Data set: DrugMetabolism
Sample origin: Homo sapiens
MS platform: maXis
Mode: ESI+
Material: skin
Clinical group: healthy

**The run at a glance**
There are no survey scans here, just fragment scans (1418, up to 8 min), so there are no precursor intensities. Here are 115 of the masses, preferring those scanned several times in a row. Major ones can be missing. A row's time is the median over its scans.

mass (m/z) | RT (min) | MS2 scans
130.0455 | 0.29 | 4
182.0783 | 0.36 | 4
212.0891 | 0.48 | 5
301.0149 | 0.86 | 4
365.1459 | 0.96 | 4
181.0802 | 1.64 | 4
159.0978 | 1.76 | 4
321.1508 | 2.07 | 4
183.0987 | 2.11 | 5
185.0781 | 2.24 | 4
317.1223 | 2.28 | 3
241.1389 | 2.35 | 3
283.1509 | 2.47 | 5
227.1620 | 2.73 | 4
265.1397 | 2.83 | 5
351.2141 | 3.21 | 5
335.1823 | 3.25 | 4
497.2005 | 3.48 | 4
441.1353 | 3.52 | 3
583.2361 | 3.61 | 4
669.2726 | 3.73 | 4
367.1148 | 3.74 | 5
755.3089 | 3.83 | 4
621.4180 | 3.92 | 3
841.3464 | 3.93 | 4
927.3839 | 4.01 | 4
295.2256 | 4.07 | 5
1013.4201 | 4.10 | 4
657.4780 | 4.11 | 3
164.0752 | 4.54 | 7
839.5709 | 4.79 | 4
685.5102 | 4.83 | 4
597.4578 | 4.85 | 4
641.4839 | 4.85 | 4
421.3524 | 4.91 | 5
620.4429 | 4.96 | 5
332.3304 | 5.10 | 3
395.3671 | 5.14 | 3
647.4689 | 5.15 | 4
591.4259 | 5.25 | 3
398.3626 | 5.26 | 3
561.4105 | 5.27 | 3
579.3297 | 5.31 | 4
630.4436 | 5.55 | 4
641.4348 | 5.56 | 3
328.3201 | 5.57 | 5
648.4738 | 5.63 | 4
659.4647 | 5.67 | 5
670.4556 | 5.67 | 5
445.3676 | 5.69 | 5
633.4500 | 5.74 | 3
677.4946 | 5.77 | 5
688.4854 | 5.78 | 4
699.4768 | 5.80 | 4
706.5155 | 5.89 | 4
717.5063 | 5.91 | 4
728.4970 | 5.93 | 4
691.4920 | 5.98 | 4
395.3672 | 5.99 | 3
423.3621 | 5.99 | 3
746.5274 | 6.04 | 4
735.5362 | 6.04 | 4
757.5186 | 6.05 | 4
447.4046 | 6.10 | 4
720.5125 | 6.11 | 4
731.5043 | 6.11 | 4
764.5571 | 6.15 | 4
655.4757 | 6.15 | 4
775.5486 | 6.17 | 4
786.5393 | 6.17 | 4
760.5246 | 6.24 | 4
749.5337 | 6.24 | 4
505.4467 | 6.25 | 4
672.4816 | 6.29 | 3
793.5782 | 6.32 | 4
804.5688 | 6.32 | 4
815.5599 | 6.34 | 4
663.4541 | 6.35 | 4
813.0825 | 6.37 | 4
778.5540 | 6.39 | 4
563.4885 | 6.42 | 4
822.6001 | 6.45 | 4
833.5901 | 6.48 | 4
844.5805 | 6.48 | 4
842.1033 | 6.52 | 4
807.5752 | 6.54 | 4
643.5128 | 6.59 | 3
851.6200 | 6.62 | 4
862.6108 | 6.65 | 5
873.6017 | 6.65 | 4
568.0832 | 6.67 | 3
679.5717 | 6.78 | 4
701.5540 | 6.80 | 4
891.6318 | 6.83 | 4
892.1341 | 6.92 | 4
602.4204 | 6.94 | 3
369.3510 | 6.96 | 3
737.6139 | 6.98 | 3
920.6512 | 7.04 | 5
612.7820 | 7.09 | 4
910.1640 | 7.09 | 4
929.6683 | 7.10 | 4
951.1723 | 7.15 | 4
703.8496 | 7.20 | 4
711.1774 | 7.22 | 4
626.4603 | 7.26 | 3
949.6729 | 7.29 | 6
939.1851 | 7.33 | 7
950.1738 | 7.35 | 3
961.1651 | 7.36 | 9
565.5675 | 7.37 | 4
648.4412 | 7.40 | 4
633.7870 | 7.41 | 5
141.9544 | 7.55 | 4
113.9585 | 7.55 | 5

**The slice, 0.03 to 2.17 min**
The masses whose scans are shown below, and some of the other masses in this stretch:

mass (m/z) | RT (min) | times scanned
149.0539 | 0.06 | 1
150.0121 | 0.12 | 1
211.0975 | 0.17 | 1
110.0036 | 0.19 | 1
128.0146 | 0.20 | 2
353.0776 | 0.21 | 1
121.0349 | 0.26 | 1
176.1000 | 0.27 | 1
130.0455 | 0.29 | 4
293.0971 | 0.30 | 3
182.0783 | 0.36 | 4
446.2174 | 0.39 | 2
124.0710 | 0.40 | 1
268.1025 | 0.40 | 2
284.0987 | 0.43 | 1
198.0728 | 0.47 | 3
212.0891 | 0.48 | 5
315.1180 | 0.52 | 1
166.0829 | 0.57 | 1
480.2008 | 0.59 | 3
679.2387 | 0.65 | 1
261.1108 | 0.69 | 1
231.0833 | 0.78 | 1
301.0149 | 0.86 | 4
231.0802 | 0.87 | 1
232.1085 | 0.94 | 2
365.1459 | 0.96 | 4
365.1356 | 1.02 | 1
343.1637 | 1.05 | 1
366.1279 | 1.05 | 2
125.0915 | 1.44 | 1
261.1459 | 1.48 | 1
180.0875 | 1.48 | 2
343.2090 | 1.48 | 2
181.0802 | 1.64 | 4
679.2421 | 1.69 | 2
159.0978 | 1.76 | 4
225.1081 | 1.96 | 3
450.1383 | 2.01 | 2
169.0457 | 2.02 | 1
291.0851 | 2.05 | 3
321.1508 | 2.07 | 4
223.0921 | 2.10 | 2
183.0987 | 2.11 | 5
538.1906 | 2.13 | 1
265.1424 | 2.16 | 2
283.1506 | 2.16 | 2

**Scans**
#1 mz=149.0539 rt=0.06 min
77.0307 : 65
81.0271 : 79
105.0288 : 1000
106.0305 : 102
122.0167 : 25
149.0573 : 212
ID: Best ion formula, uncertain: C4H9N2O4+. This scan alone may not settle the call.
Peak formulas, by exact mass: m/z 105.0288 C2H5N2O3+ loss of C2H4O

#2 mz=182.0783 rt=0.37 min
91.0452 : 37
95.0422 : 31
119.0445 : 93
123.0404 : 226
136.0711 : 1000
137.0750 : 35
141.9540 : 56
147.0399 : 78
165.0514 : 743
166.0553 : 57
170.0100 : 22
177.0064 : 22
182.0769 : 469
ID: Best ion formula, uncertain: C7H13NNaO3+. This scan alone may not settle the call.
Peak formulas, by exact mass: m/z 119.0445 C6H8NaO+ loss of CH5NO2; m/z 123.0404 C5H8NaO2+ loss of C2H5NO; m/z 136.0711 C6H11NNaO+ loss of CH2O2; m/z 165.0514 C7H10NaO3+ loss of NH3; m/z 182.0769 C7H13NNaO3+ precursor

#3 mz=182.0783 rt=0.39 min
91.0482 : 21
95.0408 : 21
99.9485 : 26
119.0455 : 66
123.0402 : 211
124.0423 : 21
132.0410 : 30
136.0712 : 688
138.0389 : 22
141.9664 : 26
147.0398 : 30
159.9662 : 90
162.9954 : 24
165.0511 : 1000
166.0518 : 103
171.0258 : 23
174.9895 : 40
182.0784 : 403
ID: Best ion formula, uncertain: C7H13NNaO3+. This scan alone may not settle the call.
Peak formulas, by exact mass: m/z 119.0455 C6H8NaO+ loss of CH5NO2; m/z 123.0402 C5H8NaO2+ loss of C2H5NO; m/z 136.0712 C6H11NNaO+ loss of CH2O2; m/z 165.0511 C7H10NaO3+ loss of NH3; m/z 182.0784 C7H13NNaO3+ precursor

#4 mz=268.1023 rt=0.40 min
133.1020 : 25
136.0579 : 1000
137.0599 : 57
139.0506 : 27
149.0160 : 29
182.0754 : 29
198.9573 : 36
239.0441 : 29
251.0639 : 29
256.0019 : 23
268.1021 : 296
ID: C10H14N5O4+; most likely C10H13N5O4 as [M+H]+. No structure assigned. This scan alone may not settle the call.
Structure candidates for C10H13N5O4 [M+H]+, most likely first: Adenosine, Nc1ncnc2c1ncn2C1OC(CO)C(O)C1O: 16%; 2-(6-aminopurin-9-yl)-5-methoxyoxolane-3,4-diol, COC1OC(n2cnc3c(N)ncnc32)C(O)C1O: 6%; 2-(hydroxymethyl)-5-(2-imino-1H-purin-9-yl)oxolane-3,4-diol, N=c1nc2c(c[nH]1)ncn2C1OC(CO)C(O)C1O: 3%; other: 75%

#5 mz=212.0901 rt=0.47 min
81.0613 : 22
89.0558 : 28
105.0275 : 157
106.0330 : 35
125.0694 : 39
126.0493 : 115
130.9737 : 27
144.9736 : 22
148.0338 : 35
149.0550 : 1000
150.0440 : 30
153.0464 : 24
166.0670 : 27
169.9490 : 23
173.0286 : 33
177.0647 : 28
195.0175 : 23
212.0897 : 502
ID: C10H14NO4+; most likely C10H10O4 as [M+NH4]+. No structure assigned. Some main peaks are unassigned, so the spectrum may be mixed.

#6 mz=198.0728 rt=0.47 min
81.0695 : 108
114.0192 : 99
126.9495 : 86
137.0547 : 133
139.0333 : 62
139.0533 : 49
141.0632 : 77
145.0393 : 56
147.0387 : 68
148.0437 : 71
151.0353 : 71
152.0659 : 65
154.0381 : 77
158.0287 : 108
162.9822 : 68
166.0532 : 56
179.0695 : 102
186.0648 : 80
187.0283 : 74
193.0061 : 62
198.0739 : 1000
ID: Best ion formula, uncertain: C7H13NNaO4+. This scan alone may not settle the call.

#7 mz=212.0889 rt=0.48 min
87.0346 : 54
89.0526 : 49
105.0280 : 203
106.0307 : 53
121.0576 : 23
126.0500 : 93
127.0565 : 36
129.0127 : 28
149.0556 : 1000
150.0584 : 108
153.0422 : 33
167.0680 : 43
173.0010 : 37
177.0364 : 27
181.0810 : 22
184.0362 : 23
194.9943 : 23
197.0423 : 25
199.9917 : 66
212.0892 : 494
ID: C10H14NO4+; most likely C10H10O4 as [M+NH4]+. No structure assigned. Some main peaks are unassigned, so the spectrum may be mixed.

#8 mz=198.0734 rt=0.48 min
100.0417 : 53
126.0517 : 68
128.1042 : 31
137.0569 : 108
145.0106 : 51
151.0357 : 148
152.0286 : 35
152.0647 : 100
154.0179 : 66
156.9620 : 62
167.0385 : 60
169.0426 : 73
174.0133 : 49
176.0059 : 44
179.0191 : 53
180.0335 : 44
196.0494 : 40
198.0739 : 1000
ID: Best ion formula, uncertain: C7H13NNaO4+. This scan alone may not settle the call.

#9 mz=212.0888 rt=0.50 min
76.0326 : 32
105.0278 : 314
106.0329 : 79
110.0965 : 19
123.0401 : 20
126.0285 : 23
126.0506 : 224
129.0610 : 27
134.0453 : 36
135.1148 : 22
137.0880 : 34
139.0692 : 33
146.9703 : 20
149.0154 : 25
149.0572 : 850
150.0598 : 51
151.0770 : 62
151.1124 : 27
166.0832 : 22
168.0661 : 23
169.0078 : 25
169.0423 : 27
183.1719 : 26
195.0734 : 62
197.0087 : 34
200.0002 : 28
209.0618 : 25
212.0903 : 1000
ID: C10H14NO4+; most likely C10H10O4 as [M+NH4]+. No structure assigned. Some main peaks are unassigned, so the spectrum may be mixed.

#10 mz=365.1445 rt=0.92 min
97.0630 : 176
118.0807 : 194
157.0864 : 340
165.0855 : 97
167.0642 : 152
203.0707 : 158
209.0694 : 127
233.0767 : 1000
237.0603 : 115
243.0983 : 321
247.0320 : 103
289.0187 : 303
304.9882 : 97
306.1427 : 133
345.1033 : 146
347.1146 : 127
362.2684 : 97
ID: Candidate ion formulas, none certain: C16H21N4O6+, score 0.12. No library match.

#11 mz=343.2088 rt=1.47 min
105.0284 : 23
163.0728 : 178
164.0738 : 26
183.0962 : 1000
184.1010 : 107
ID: Composition C16H32NaO6+; not identified further. This scan alone may not settle the call. Some main peaks are unassigned, so the spectrum may be mixed.

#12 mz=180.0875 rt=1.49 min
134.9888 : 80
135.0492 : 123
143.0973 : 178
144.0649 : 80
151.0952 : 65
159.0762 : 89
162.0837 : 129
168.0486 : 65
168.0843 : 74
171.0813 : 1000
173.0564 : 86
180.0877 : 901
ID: Best ion formula, uncertain: C6H14NO5+. May be an in-source fragment. Some main peaks are unassigned, so the spectrum may be mixed.

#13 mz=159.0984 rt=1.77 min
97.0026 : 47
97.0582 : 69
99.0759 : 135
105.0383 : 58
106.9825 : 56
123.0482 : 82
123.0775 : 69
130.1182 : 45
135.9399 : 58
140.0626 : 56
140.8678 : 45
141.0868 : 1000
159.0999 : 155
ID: Best ion formula, uncertain: C6H16NaO3+. This ion alone may not settle the call.
Peak formulas, by exact mass: m/z 141.0868 C6H14NaO2+ loss of H2O; m/z 159.0999 C6H16NaO3+ precursor

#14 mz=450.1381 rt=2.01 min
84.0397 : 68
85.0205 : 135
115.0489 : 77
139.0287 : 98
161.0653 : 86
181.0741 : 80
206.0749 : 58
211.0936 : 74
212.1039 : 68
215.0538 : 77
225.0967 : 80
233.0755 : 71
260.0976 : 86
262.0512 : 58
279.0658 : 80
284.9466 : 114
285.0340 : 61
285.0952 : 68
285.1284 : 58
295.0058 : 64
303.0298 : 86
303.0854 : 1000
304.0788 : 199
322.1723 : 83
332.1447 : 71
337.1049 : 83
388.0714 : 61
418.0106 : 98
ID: Precursor loses C6H10O4 to 304.0788. No formula scored well. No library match.

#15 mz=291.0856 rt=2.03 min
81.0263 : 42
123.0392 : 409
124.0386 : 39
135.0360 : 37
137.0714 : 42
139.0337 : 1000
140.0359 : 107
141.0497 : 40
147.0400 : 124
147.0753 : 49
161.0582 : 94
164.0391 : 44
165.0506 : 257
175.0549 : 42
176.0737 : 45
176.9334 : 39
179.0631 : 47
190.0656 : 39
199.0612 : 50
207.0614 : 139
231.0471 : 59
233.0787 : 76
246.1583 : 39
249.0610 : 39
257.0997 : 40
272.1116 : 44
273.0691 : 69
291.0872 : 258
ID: Composition C15H15O6+; not identified further. This scan alone may not settle the call. Some main peaks are unassigned, so the spectrum may be mixed.

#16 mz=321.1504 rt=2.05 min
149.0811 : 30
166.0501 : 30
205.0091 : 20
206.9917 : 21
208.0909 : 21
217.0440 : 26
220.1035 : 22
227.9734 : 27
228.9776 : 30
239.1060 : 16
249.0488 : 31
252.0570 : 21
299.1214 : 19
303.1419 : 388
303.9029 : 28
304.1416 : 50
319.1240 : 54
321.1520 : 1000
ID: No formula scored well. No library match.

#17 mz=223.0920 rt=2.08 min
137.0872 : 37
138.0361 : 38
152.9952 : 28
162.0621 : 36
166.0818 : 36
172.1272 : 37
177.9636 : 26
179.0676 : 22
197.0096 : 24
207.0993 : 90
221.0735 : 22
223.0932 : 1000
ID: Best ion formula, uncertain: C10H16NaO4+. This scan alone may not settle the call.

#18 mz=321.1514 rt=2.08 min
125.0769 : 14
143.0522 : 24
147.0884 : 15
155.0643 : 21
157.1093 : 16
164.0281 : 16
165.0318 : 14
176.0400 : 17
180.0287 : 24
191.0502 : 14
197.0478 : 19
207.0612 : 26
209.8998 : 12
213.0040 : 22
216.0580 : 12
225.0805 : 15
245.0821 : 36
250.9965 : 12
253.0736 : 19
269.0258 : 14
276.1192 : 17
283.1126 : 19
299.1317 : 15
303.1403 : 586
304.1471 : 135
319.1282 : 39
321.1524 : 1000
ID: Precursor loses H2O to 303.1403. No formula scored well. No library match.

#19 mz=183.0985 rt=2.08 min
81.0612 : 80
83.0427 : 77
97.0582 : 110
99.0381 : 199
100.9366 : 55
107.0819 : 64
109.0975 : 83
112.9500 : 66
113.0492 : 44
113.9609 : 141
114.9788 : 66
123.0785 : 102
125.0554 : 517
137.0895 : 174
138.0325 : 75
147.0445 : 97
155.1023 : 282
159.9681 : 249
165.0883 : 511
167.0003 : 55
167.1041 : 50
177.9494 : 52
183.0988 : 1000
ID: Precursor loses H2O to 165.0883, CO to 155.1023, C2H2O3 to 109.0975. Candidate ion formulas, none certain: C8H16NaO3+, score 0.19. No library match.

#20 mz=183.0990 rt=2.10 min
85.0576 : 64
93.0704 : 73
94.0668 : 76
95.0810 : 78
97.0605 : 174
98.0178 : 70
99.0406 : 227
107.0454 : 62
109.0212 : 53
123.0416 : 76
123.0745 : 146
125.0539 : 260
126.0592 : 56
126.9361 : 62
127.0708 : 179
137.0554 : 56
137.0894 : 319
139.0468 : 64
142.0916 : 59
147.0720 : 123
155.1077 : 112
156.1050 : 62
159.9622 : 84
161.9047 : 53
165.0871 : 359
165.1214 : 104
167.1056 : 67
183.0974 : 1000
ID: Best ion formula, uncertain: C8H16NaO3+. This ion alone may not settle the call.

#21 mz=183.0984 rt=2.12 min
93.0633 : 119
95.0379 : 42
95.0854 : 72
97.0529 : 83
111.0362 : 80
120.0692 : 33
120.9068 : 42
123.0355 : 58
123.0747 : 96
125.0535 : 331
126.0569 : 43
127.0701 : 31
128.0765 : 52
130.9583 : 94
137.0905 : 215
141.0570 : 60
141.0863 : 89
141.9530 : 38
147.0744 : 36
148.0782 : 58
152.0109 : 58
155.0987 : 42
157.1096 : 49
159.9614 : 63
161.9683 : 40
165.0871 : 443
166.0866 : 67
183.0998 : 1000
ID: Best ion formula, uncertain: C8H16NaO3+. This ion alone may not settle the call.

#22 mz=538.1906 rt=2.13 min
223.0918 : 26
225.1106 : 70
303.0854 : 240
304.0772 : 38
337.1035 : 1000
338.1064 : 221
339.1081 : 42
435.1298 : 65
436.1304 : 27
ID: Candidate ion formulas, none certain: C23H33NNaO12+, score 0.10. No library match.

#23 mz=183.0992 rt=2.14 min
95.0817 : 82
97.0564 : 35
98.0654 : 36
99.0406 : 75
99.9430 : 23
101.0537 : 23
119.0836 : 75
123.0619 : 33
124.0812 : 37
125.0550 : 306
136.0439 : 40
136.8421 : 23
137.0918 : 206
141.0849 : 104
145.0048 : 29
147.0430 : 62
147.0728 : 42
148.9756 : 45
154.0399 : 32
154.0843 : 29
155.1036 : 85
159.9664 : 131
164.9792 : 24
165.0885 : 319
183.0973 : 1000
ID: Precursor loses H2O to 165.0885, CO to 155.1036, CH2O2 + H2O to 119.0836. No formula scored well. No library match.

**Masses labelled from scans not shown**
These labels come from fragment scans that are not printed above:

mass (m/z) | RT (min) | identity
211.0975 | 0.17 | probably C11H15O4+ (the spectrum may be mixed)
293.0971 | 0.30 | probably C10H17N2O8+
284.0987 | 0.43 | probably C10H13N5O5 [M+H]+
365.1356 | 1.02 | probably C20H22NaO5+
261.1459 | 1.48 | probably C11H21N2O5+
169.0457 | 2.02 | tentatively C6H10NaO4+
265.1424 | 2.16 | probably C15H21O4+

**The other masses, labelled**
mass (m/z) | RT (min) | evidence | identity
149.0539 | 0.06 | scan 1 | tentatively C4H9N2O4+
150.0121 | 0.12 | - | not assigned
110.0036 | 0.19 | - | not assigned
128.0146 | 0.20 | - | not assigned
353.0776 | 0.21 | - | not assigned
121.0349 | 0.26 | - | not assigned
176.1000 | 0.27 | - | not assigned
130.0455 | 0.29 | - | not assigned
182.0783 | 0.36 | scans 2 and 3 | tentatively C7H13NNaO3+
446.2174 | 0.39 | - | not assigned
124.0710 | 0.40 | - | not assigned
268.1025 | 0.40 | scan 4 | probably C10H13N5O4 [M+H]+
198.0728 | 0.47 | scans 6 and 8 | tentatively C7H13NNaO4+
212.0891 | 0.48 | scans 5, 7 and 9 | probably C10H10O4 [M+NH4]+ (the spectrum may be mixed)
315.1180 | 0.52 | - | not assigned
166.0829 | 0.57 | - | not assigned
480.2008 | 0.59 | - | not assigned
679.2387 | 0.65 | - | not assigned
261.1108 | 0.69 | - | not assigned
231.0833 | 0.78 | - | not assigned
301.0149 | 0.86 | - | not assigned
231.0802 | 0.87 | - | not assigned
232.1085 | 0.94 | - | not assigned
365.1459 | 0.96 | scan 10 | not assigned
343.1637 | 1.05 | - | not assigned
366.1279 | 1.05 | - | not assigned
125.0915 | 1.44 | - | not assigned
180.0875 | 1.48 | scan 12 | tentatively C6H14NO5+ (the spectrum may be mixed)
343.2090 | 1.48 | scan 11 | probably C16H32NaO6+ (the spectrum may be mixed)
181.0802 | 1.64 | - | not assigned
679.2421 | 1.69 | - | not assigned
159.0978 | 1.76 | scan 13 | tentatively C6H16NaO3+
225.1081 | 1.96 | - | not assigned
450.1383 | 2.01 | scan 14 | not assigned
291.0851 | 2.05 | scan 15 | probably C15H15O6+ (the spectrum may be mixed)
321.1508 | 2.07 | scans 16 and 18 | not assigned
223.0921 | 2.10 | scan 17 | tentatively C10H16NaO4+
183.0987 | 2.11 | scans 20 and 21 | tentatively C8H16NaO3+
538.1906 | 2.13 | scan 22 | not assigned
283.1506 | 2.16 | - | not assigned